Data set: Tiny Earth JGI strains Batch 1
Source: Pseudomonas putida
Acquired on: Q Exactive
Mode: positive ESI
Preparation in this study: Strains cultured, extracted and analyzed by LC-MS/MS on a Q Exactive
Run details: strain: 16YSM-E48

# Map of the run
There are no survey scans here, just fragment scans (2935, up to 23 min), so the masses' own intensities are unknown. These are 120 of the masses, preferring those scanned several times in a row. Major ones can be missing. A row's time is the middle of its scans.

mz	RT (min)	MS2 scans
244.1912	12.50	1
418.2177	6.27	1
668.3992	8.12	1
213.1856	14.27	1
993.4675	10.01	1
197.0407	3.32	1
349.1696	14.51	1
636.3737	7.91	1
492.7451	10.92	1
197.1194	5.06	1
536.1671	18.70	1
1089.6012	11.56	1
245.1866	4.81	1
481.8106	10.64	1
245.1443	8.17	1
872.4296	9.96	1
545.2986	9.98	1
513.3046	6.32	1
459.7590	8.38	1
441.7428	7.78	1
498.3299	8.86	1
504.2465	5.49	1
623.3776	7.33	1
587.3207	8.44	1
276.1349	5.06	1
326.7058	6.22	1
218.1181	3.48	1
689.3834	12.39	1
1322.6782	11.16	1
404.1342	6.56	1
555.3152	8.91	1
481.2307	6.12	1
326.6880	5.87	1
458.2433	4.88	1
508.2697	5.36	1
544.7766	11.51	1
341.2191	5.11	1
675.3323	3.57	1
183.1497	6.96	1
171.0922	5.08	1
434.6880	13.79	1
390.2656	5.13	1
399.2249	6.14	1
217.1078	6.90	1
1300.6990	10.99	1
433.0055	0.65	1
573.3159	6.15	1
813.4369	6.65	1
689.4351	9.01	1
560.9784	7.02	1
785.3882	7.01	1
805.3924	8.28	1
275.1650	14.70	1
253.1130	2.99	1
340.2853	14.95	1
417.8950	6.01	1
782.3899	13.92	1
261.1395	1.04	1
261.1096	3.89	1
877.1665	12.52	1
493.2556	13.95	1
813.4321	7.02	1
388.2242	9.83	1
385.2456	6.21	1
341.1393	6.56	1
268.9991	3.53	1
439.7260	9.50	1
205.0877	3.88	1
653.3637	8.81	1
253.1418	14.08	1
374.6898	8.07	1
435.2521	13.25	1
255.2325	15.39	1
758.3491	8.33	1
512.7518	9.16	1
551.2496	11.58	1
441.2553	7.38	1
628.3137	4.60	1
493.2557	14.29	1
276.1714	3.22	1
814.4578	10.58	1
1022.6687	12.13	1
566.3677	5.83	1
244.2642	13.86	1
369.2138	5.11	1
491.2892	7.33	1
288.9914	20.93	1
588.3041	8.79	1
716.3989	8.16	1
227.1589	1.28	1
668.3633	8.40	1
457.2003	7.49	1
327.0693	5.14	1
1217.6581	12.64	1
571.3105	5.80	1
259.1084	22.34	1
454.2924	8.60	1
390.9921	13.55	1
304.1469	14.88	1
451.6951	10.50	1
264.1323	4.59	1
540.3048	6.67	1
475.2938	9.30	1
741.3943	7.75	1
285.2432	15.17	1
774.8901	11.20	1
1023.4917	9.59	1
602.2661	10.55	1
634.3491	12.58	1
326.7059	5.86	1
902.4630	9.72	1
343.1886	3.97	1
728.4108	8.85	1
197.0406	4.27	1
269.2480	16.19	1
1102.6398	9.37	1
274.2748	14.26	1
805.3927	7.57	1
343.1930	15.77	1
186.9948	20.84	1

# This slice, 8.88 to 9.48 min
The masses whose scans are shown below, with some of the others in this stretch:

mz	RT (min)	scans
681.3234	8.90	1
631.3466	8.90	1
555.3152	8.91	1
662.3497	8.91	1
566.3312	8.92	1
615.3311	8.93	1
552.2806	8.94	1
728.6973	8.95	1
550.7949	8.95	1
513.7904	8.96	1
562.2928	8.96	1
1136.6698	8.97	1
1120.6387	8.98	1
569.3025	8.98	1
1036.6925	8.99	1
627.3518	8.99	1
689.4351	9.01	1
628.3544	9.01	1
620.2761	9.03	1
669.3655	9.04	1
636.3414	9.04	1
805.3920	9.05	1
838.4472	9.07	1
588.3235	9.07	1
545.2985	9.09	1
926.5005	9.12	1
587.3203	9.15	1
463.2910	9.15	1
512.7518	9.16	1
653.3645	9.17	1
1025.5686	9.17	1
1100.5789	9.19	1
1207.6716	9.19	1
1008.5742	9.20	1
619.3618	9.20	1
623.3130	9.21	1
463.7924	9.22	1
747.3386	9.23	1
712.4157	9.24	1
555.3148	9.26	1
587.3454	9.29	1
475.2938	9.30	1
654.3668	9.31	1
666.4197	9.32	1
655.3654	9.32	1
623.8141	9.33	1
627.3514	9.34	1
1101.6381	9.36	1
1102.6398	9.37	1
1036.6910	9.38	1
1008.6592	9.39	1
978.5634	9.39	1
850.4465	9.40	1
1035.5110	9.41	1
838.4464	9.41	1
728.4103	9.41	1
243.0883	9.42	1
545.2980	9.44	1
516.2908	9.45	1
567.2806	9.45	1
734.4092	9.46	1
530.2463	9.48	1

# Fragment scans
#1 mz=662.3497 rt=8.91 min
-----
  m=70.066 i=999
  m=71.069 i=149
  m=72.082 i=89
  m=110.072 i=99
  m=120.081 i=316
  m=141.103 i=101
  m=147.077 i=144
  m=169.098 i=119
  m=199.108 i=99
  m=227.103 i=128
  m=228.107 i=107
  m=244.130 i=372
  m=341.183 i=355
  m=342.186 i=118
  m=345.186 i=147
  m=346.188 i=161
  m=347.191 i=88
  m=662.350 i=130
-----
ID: Fragments with one fitting formula: 169.098 C8H13N2O2+, 147.077 C5H11N2O3+, 141.103 C7H13N2O+, 120.081 C8H10N+, 110.072 C5H8N3+. Commonly read as 120.081 (phenylalanine immonium), though other structures fit.

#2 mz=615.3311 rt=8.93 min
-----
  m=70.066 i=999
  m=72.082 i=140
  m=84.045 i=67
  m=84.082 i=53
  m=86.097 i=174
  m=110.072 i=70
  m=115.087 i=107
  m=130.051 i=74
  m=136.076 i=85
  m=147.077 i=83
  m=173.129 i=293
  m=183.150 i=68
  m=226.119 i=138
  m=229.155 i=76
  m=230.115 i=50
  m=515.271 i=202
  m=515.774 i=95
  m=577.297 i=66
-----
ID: Fragments with one fitting formula: 173.129 C8H17N2O2+, 147.077 C5H11N2O3+, 136.076 C8H10NO+, 130.051 C5H8NO3+, 115.087 C5H11N2O+, 110.072 C5H8N3+, 86.097 C5H12N+, 84.082 C5H10N+. Commonly read as 86.097 (leucine or isoleucine immonium), though other structures fit.

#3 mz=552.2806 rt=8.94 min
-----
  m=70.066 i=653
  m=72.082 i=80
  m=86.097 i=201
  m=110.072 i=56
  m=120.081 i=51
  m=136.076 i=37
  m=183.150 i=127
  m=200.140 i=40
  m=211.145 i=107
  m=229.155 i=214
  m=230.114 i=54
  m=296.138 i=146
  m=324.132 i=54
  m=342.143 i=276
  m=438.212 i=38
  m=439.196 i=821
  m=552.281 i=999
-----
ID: Ion formula probably C27H39N5NaO6+.
Peaks: 552.281 C27H39N5NaO6+ precursor; 439.196 C21H28N4NaO5+ (loss of C6H11NO); 438.212 C21H29N5NaO4+ (loss of C6H10O2); 342.143 C16H21N3NaO4+; 296.138 C15H19N3NaO2+; 230.114 C9H16N3O4+; 229.155 C11H21N2O3+; 211.145 C11H19N2O2+; 200.140 C9H18N3O2+; 183.150 C10H19N2O+; 136.076 C8H10NO+; 120.081 C8H10N+; 110.072 C5H8N3+; 86.097 C5H12N+; 72.082 C4H10N+; 70.066 C4H8N+

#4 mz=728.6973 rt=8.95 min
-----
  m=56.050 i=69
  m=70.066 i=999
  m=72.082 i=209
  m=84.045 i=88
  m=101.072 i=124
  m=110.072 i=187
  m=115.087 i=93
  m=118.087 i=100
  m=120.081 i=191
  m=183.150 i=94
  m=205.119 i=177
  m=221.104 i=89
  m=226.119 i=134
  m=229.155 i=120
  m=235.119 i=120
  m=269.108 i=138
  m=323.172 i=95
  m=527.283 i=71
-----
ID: Fragments with one fitting formula: 120.081 C8H10N+, 118.087 C5H12NO2+, 115.087 C5H11N2O+, 110.072 C5H8N3+, 101.072 C4H9N2O+, 84.045 C4H6NO+. Commonly read as 120.081 (phenylalanine immonium), 110.072 (histidine immonium), though other structures fit.

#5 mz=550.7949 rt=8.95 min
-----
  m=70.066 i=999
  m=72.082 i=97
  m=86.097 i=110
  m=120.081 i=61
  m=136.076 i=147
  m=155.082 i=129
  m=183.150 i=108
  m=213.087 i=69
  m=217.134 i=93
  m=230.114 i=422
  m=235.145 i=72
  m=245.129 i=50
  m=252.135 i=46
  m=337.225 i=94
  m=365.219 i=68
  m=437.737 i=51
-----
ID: Fragments with one fitting formula: 155.082 C7H11N2O2+, 136.076 C8H10NO+, 120.081 C8H10N+, 86.097 C5H12N+.

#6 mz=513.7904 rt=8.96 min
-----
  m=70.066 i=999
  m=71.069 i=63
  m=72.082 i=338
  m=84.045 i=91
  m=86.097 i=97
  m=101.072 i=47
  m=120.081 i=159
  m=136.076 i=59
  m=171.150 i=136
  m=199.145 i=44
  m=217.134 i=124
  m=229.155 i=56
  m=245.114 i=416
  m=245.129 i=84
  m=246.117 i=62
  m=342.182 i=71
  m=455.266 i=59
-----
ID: Fragments with one fitting formula: 171.150 C9H19N2O+, 136.076 C8H10NO+, 120.081 C8H10N+, 86.097 C5H12N+, 84.045 C4H6NO+. Commonly read as 120.081 (phenylalanine immonium), though other structures fit.

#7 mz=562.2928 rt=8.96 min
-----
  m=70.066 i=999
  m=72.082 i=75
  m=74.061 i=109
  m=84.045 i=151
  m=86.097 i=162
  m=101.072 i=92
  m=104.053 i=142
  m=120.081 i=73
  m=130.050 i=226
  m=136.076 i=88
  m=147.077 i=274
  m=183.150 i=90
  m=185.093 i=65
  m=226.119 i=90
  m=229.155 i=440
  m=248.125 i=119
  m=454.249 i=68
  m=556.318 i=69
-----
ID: Ion formula probably C24H44N5O8S+. This spectrum alone may not be enough to confirm it.
Peaks: 248.125 C9H18N3O5+; 229.155 C11H21N2O3+; 226.119 C10H16N3O3+; 185.093 C8H13N2O3+; 183.150 C10H19N2O+; 147.077 C5H11N2O3+; 136.076 C8H10NO+; 130.050 C5H8NO3+; 120.081 C8H10N+; 104.053 C4H10NS+; 101.072 C4H9N2O+; 86.097 C5H12N+; 84.045 C4H6NO+; 74.061 C3H8NO+; 72.082 C4H10N+; 70.066 C4H8N+

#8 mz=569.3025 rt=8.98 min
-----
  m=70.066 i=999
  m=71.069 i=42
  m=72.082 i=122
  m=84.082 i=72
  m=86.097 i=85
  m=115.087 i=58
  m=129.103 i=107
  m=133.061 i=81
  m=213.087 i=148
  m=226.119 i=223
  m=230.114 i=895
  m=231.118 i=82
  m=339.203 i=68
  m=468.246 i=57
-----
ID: Fragments with one fitting formula: 129.103 C6H13N2O+, 115.087 C5H11N2O+, 86.097 C5H12N+, 84.082 C5H10N+.

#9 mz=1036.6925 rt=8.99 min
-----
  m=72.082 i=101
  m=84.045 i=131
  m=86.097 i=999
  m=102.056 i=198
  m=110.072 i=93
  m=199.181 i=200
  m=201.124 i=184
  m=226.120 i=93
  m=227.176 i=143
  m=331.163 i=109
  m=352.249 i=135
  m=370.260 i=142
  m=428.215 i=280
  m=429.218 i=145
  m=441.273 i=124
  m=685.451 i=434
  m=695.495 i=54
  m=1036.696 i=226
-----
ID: C53H94N7O13+; most likely C53H93N7O13 as [M+H]+. No structure assigned. Likely class: Peptidomimetics.
Peaks: 1036.696 C53H94N7O13+ precursor; 441.273 C21H37N4O6+; 429.218 C27H29N2O3+; 370.260 C20H36NO5+; 352.249 C20H34NO4+; 331.163 C13H23N4O6+; 227.176 C12H23N2O2+; 226.120 C10H16N3O3+; 201.124 C9H17N2O3+; 199.181 C11H23N2O+; 110.072 C5H8N3+; 102.056 C4H8NO2+; 86.097 C5H12N+; 84.045 C4H6NO+; 72.082 C4H10N+

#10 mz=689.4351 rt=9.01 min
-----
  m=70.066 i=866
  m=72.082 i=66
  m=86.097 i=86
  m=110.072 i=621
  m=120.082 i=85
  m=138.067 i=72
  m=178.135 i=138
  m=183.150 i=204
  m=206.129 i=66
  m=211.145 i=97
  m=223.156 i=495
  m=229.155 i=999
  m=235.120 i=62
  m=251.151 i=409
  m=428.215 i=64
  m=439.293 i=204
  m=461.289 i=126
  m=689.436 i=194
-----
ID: Tentatively CC(C)CC(NC(=O)C1CCCN1C(=O)C(CC(C)C)NC(=O)C1CCCN1C(=O)C(CC(C)C)NC(=O)C(N)Cc1cnc[nH]1)C(=O)O or a related isomer (C34H56N8O7, [M+H]+).
Ranked candidates for C34H56N8O7 [M+H]+: CC(C)CC(NC(=O)C1CCCN1C(=O)C(CC(C)C)NC(=O)C1CCCN1C(=O)C(CC(C)C)NC(=O)C(N)Cc1cnc[nH]1)C(=O)O 0.31; CC(C)CC(N)C(=O)NC(Cc1cnc[nH]1)C(=O)NC(CC(C)C)C(=O)N1CCCC1C(=O)NC(CC(C)C)C(=O)N1CCCC1C(=O)O 0.04; none of these 0.65
Peaks: 689.436 C34H57N8O7+ precursor; 461.289 C23H37N6O4+; 439.293 C22H39N4O5+; 428.215 C18H30N5O7+; 251.151 C12H19N4O2+; 235.120 C11H15N4O2+; 229.155 C11H21N2O3+; 223.156 C11H19N4O+; 211.145 C11H19N2O2+; 206.129 C11H16N3O+; 183.150 C10H19N2O+; 178.135 C10H16N3+; 138.067 C6H8N3O+; 120.082 C8H10N+; 110.072 C5H8N3+; 86.097 C5H12N+; 72.082 C4H10N+; 70.066 C4H8N+

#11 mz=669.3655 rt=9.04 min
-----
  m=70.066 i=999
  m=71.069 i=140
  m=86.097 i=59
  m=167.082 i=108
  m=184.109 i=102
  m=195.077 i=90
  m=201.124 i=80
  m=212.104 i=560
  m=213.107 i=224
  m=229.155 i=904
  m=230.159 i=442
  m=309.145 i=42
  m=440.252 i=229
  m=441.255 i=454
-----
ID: C30H50N7O10+; most likely C30H49N7O10 as [M+H]+. No structure assigned. What was isolated is the M+1 isotope of that ion.

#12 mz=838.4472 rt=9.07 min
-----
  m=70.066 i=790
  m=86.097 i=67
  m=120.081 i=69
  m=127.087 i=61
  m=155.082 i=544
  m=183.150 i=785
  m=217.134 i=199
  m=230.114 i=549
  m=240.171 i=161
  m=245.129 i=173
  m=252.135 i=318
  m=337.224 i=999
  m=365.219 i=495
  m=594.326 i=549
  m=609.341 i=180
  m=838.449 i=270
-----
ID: Tentatively CCC(C)C(NC(=O)C1CCCN1C(=O)CNC(=O)C1CCCN1C(=O)C(Cc1ccccc1)NC(=O)C1CCCN1)C(=O)N1CCCC1C(=O)NC(CC(N)=O)C(=O)O or a related isomer (C41H59N9O10, [M+H]+). Likely class: Peptidomimetics.
Ranked candidates for C41H59N9O10 [M+H]+: CCC(C)C(NC(=O)C1CCCN1C(=O)CNC(=O)C1CCCN1C(=O)C(Cc1ccccc1)NC(=O)C1CCCN1)C(=O)N1CCCC1C(=O)NC(CC(N)=O)C(=O)O 0.42; CC(C)CC(NC(=O)C1CCCN1C(=O)CNC(=O)C1CCCN1C(=O)C(Cc1ccccc1)NC(=O)C1CCCN1)C(=O)N1CCCC1C(=O)NC(CC(N)=O)C(=O)O (in silico) 0.03; none of these 0.55
Peaks: 838.449 C41H60N9O10+ precursor; 594.326 C27H44N7O8+; 252.135 C12H18N3O3+; 245.129 C14H17N2O2+; 240.171 C12H22N3O2+; 230.114 C9H16N3O4+; 217.134 C13H17N2O+; 183.150 C10H19N2O+; 155.082 C7H11N2O2+; 127.087 C6H11N2O+; 120.081 C8H10N+; 86.097 C5H12N+; 70.066 C4H8N+

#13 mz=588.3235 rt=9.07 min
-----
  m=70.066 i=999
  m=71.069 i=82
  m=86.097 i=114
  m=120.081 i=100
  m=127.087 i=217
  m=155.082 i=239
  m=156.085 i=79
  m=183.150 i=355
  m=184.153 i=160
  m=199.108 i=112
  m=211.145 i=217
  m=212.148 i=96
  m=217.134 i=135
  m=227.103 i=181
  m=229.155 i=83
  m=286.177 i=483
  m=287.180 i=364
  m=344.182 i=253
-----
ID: C29H43N6O7+; most likely C29H42N6O7 as [M+H]+. No structure assigned. Likely class: Polypeptides. What was isolated is the M+1 isotope of that ion.

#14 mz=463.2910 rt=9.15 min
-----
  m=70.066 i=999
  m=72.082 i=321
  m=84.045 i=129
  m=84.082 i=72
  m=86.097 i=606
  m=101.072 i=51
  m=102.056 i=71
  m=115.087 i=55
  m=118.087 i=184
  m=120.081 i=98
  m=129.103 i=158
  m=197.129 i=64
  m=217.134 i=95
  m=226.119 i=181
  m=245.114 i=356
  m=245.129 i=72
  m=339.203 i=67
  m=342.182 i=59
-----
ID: Fragments with one fitting formula: 129.103 C6H13N2O+, 120.081 C8H10N+, 118.087 C5H12NO2+, 115.087 C5H11N2O+, 102.056 C4H8NO2+, 101.072 C4H9N2O+, 86.097 C5H12N+, 84.082 C5H10N+, 84.045 C4H6NO+. Commonly read as 86.097 (leucine or isoleucine immonium), though other structures fit.

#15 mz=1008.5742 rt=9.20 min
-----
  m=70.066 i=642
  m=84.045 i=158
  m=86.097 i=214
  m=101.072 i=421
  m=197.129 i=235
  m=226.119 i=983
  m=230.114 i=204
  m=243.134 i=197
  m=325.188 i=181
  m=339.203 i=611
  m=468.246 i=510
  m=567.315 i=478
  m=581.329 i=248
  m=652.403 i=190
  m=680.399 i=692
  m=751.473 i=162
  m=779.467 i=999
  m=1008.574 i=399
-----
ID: Tentatively CCC(C)C(NC(=O)C(CCC(=O)O)NC(=O)C(CC(C)C)NC(=O)C(CCC(N)=O)NC(=O)C1CCCN1C(=O)C(N)C(C)C)C(=O)NC(C(=O)N1CCCC1C(=O)NC(CC(N)=O)C(=O)O)C(C)C or a related isomer (C46H77N11O14, [M+H]+).
Ranked candidates for C46H77N11O14 [M+H]+: CCC(C)C(NC(=O)C(CCC(=O)O)NC(=O)C(CC(C)C)NC(=O)C(CCC(N)=O)NC(=O)C1CCCN1C(=O)C(N)C(C)C)C(=O)NC(C(=O)N1CCCC1C(=O)NC(CC(N)=O)C(=O)O)C(C)C 0.24; none of these 0.76
Peaks: 1008.574 C46H78N11O14+ precursor; 243.134 C11H19N2O4+; 230.114 C9H16N3O4+; 226.119 C10H16N3O3+; 197.129 C10H17N2O2+; 101.072 C4H9N2O+; 86.097 C5H12N+; 84.045 C4H6NO+; 70.066 C4H8N+

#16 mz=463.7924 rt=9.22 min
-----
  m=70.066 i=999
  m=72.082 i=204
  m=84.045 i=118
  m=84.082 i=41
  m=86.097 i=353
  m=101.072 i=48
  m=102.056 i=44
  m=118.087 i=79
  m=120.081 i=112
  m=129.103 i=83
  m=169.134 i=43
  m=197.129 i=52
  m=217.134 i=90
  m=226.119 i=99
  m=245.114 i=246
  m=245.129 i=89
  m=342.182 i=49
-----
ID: Fragments with one fitting formula: 129.103 C6H13N2O+, 120.081 C8H10N+, 118.087 C5H12NO2+, 86.097 C5H12N+, 84.045 C4H6NO+. Commonly read as 86.097 (leucine or isoleucine immonium), though other structures fit.

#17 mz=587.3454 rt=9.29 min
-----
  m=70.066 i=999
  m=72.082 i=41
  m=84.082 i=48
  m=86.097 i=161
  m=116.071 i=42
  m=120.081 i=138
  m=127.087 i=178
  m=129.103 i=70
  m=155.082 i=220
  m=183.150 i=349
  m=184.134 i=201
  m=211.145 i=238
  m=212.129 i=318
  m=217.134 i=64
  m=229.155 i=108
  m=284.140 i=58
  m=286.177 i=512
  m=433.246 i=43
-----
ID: C31H47N4O7+; most likely C31H46N4O7 as [M+H]+. No structure assigned. A better scan would help confirm this.
Peaks: 433.246 C22H33N4O5+ (loss of C9H14O2); 286.177 C13H24N3O4+; 284.140 C16H18N3O2+; 229.155 C11H21N2O3+; 217.134 C13H17N2O+; 212.129 C11H18NO3+; 211.145 C11H19N2O2+; 184.134 C10H18NO2+; 183.150 C10H19N2O+; 155.082 C7H11N2O2+; 129.103 C6H13N2O+; 127.087 C6H11N2O+; 120.081 C8H10N+; 116.071 C5H10NO2+; 86.097 C5H12N+; 84.082 C5H10N+; 72.082 C4H10N+; 70.066 C4H8N+

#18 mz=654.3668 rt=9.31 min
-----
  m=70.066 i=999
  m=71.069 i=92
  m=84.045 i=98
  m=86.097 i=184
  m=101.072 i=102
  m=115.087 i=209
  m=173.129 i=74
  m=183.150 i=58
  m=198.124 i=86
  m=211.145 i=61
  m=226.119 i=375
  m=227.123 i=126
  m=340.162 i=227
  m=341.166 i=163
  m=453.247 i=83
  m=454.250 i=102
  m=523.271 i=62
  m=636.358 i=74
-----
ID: Ion formula probably C29H49N8O9+. What was isolated is the M+1 isotope of that ion.

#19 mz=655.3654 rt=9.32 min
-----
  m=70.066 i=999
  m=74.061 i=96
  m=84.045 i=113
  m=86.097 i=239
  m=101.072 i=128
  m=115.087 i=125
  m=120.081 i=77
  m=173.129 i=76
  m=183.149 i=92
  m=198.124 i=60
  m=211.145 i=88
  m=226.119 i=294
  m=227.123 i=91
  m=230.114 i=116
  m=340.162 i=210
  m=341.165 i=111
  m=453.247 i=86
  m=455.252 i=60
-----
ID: Fragments with one fitting formula: 173.129 C8H17N2O2+, 120.081 C8H10N+, 115.087 C5H11N2O+, 101.072 C4H9N2O+, 86.097 C5H12N+, 84.045 C4H6NO+. Commonly read as 86.097 (leucine or isoleucine immonium), though other structures fit.

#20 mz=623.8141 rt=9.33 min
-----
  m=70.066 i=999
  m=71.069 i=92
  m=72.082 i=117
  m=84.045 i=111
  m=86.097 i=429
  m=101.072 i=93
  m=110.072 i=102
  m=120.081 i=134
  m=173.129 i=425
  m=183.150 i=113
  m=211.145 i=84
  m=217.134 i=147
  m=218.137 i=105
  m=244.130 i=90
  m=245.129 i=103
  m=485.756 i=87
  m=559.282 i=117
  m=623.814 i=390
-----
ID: Fragments with one fitting formula: 173.129 C8H17N2O2+, 120.081 C8H10N+, 110.072 C5H8N3+, 101.072 C4H9N2O+, 86.097 C5H12N+. Commonly read as 86.097 (leucine or isoleucine immonium), though other structures fit.

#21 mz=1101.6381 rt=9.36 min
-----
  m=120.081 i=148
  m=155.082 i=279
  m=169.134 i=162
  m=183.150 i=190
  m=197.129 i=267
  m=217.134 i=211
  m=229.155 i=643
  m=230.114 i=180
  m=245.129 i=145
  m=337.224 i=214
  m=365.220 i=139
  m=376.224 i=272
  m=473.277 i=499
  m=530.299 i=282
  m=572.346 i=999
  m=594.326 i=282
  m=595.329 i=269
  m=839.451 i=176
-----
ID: Fragments with one fitting formula: 169.134 C9H17N2O+, 155.082 C7H11N2O2+, 120.081 C8H10N+.

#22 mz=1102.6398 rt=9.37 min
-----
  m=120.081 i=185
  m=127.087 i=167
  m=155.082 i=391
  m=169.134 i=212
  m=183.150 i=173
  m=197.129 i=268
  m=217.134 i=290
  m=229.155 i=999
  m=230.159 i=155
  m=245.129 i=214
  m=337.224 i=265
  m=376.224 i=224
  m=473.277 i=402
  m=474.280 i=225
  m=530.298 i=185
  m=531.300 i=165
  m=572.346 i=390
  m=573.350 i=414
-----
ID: Fragments with one fitting formula: 169.134 C9H17N2O+, 155.082 C7H11N2O2+, 127.087 C6H11N2O+, 120.081 C8H10N+. Commonly read as 120.081 (phenylalanine immonium), though other structures fit.

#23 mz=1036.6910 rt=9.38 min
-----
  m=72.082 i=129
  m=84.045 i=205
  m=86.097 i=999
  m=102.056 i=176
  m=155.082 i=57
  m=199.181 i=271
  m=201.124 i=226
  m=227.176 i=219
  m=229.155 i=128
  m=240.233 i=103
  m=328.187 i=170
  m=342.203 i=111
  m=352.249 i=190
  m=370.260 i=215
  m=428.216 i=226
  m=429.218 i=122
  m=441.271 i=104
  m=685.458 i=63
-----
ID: C53H94N7O13+; most likely C53H93N7O13 as [M+H]+. No structure assigned. Likely class: Peptidomimetics.
Peaks: 429.218 C27H29N2O3+; 428.216 C18H30N5O7+; 370.260 C20H36NO5+; 352.249 C20H34NO4+; 342.203 C16H28N3O5+; 328.187 C15H26N3O5+; 240.233 C15H30NO+; 229.155 C11H21N2O3+; 227.176 C12H23N2O2+; 201.124 C9H17N2O3+; 199.181 C11H23N2O+; 155.082 C7H11N2O2+; 102.056 C4H8NO2+; 86.097 C5H12N+; 84.045 C4H6NO+; 72.082 C4H10N+

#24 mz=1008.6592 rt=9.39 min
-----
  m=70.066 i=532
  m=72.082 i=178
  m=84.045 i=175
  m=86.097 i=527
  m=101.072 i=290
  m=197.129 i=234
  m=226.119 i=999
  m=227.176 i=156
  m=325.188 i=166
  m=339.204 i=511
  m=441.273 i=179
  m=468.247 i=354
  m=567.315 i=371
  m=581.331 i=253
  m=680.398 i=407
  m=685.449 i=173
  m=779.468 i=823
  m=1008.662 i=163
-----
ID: C51H90N7O13+; most likely C51H89N7O13 as [M+H]+. No structure assigned. Likely class: Peptidomimetics. A better scan would help confirm this.
Ranked candidates for C51H89N7O13 [M+H]+: Surfactin A, CC(C)CCCCCCCC1CC(=O)NC(CCC(=O)O)C(=O)NC(CC(C)C)C(=O)NC(CC(C)C)C(=O)NC(C(C)C)C(=O)NC(CC(=O)O)C(=O)NC(CC(C)C)C(=O)NC(CC(C)C)C(=O)O1 0.19; Gageostatin C, CCC(C)CC(C)CCCC=CC(=O)NC(CCC(=O)O)C(=O)NC(CC(C)C)C(=O)NC(CC(C)C)C(=O)NC(C(=O)NC(CC(=O)O)C(=O)NC(CC(C)C)C(=O)NC(CC(C)C)C(=O)O)C(C)C 0.05; CCC(C)CCCCCCC1CC(=O)NC(CCC(=O)O)C(=O)NC(CC(C)C)C(=O)NC(CC(C)C)C(=O)NC(C(C)C)C(=O)NC(CC(=O)O)C(=O)NC(CC(C)C)C(=O)NC(CC(C)C)C(=O)O1 0.04; CCCCCCCCCCCCC1OC(=O)C(CC(C)C)NC(=O)C(CC(C)C)NC(=O)C(CC(=O)O)NC(=O)C(C(C)C)NC(=O)C(CC(C)C)NC(=O)C(C(C)C)NC(=O)C(CCC(=O)O)NC1=O 0.03; CCC(C)C1NC(=O)C(CC(C)C)NC(=O)C(CC(=O)O)NC(=O)C(C(C)C)NC(=O)C(CC(C)C)NC(=O)C(CC(C)C)NC(=O)C(CCC(=O)O)NC(=O)CC(CCCCCCCC(C)C)OC1=O 0.03; none of these 0.66
Peaks: 1008.662 C51H90N7O13+ precursor; 779.468 C34H65N7O13+•; 441.273 C21H37N4O6+; 339.204 C16H27N4O4+; 227.176 C12H23N2O2+; 226.119 C10H16N3O3+; 197.129 C10H17N2O2+; 101.072 C4H9N2O+; 86.097 C5H12N+; 84.045 C4H6NO+; 72.082 C4H10N+; 70.066 C4H8N+

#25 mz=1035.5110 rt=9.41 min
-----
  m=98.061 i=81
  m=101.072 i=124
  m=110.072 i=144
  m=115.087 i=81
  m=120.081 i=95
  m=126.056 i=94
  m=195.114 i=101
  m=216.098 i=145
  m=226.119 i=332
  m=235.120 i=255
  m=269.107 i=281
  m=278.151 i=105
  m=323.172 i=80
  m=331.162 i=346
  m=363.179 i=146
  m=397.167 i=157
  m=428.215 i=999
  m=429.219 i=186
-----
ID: Fragments with one fitting formula: 126.056 C6H8NO2+, 120.081 C8H10N+, 115.087 C5H11N2O+, 110.072 C5H8N3+, 101.072 C4H9N2O+, 98.061 C5H8NO+.

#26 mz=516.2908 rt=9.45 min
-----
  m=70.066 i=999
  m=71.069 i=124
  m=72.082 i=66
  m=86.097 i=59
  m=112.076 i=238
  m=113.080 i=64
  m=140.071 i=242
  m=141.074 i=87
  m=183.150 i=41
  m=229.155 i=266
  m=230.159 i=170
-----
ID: Ion formula probably C27H39N4O6+. What was isolated is the M+1 isotope of that ion.

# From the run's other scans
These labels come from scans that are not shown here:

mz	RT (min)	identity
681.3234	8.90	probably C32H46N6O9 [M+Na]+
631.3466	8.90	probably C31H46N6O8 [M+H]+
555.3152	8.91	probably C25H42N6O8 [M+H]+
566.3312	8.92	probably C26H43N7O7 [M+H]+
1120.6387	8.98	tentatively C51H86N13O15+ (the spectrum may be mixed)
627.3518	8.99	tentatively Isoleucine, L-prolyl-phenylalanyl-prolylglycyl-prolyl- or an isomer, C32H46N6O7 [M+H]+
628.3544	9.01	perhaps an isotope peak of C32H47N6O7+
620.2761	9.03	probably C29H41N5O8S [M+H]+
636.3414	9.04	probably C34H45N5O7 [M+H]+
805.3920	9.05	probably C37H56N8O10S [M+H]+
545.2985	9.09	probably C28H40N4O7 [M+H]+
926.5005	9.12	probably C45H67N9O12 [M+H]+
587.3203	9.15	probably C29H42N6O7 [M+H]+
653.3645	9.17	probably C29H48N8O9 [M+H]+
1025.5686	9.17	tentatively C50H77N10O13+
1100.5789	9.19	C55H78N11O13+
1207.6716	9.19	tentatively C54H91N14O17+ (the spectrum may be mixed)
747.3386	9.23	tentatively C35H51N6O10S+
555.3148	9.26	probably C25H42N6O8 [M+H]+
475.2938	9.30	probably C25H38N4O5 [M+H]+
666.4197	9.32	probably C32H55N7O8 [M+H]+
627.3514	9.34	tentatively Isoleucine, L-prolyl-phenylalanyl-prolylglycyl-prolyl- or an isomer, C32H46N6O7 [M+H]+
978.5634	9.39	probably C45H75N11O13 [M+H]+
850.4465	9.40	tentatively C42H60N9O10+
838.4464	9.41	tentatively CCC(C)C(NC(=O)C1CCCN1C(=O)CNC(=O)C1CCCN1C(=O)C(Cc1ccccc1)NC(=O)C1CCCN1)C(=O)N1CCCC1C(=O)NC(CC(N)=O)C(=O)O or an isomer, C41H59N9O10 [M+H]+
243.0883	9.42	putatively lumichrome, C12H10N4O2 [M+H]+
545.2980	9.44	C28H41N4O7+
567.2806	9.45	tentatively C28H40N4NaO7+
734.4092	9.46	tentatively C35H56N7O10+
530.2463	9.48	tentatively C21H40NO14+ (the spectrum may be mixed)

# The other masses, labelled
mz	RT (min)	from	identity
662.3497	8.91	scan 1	unlabelled
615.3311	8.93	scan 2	unlabelled
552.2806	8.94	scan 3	tentatively C27H39N5NaO6+
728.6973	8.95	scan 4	unlabelled
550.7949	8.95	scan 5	unlabelled
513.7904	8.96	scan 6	unlabelled
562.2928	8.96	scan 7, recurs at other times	tentatively C24H44N5O8S+ (perhaps background, or a peak's tail)
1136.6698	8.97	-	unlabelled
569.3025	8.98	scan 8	unlabelled
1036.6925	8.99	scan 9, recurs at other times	probably C53H93N7O13 [M+H]+ (perhaps background, or a peak's tail)
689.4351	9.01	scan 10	tentatively CC(C)CC(NC(=O)C1CCCN1C(=O)C(CC(C)C)NC(=O)C1CCCN1C(=O)C(CC(C)C)NC(=O)C(N)Cc1cnc[nH]1)C(=O)O or an isomer, C34H56N8O7 [M+H]+
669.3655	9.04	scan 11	perhaps an isotope peak of C30H50N7O10+
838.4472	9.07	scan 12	tentatively CCC(C)C(NC(=O)C1CCCN1C(=O)CNC(=O)C1CCCN1C(=O)C(Cc1ccccc1)NC(=O)C1CCCN1)C(=O)N1CCCC1C(=O)NC(CC(N)=O)C(=O)O or an isomer, C41H59N9O10 [M+H]+
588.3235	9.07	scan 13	perhaps an isotope peak of C29H43N6O7+
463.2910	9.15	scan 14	unlabelled
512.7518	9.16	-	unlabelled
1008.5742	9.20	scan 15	tentatively CCC(C)C(NC(=O)C(CCC(=O)O)NC(=O)C(CC(C)C)NC(=O)C(CCC(N)=O)NC(=O)C1CCCN1C(=O)C(N)C(C)C)C(=O)NC(C(=O)N1CCCC1C(=O)NC(CC(N)=O)C(=O)O)C(C)C or an isomer, C46H77N11O14 [M+H]+
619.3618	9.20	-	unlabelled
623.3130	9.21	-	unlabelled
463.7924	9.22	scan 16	unlabelled
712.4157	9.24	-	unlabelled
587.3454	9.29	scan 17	probably C31H46N4O7 [M+H]+
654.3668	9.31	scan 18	perhaps an isotope peak of C29H49N8O9+
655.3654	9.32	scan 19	unlabelled
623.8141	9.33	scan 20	unlabelled
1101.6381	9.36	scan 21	unlabelled
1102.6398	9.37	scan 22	unlabelled
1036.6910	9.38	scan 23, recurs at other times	probably C53H93N7O13 [M+H]+ (perhaps background, or a peak's tail)
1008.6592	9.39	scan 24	probably C51H89N7O13 [M+H]+
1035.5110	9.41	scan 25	unlabelled
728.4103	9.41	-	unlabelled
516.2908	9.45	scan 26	perhaps an isotope peak of C27H39N4O6+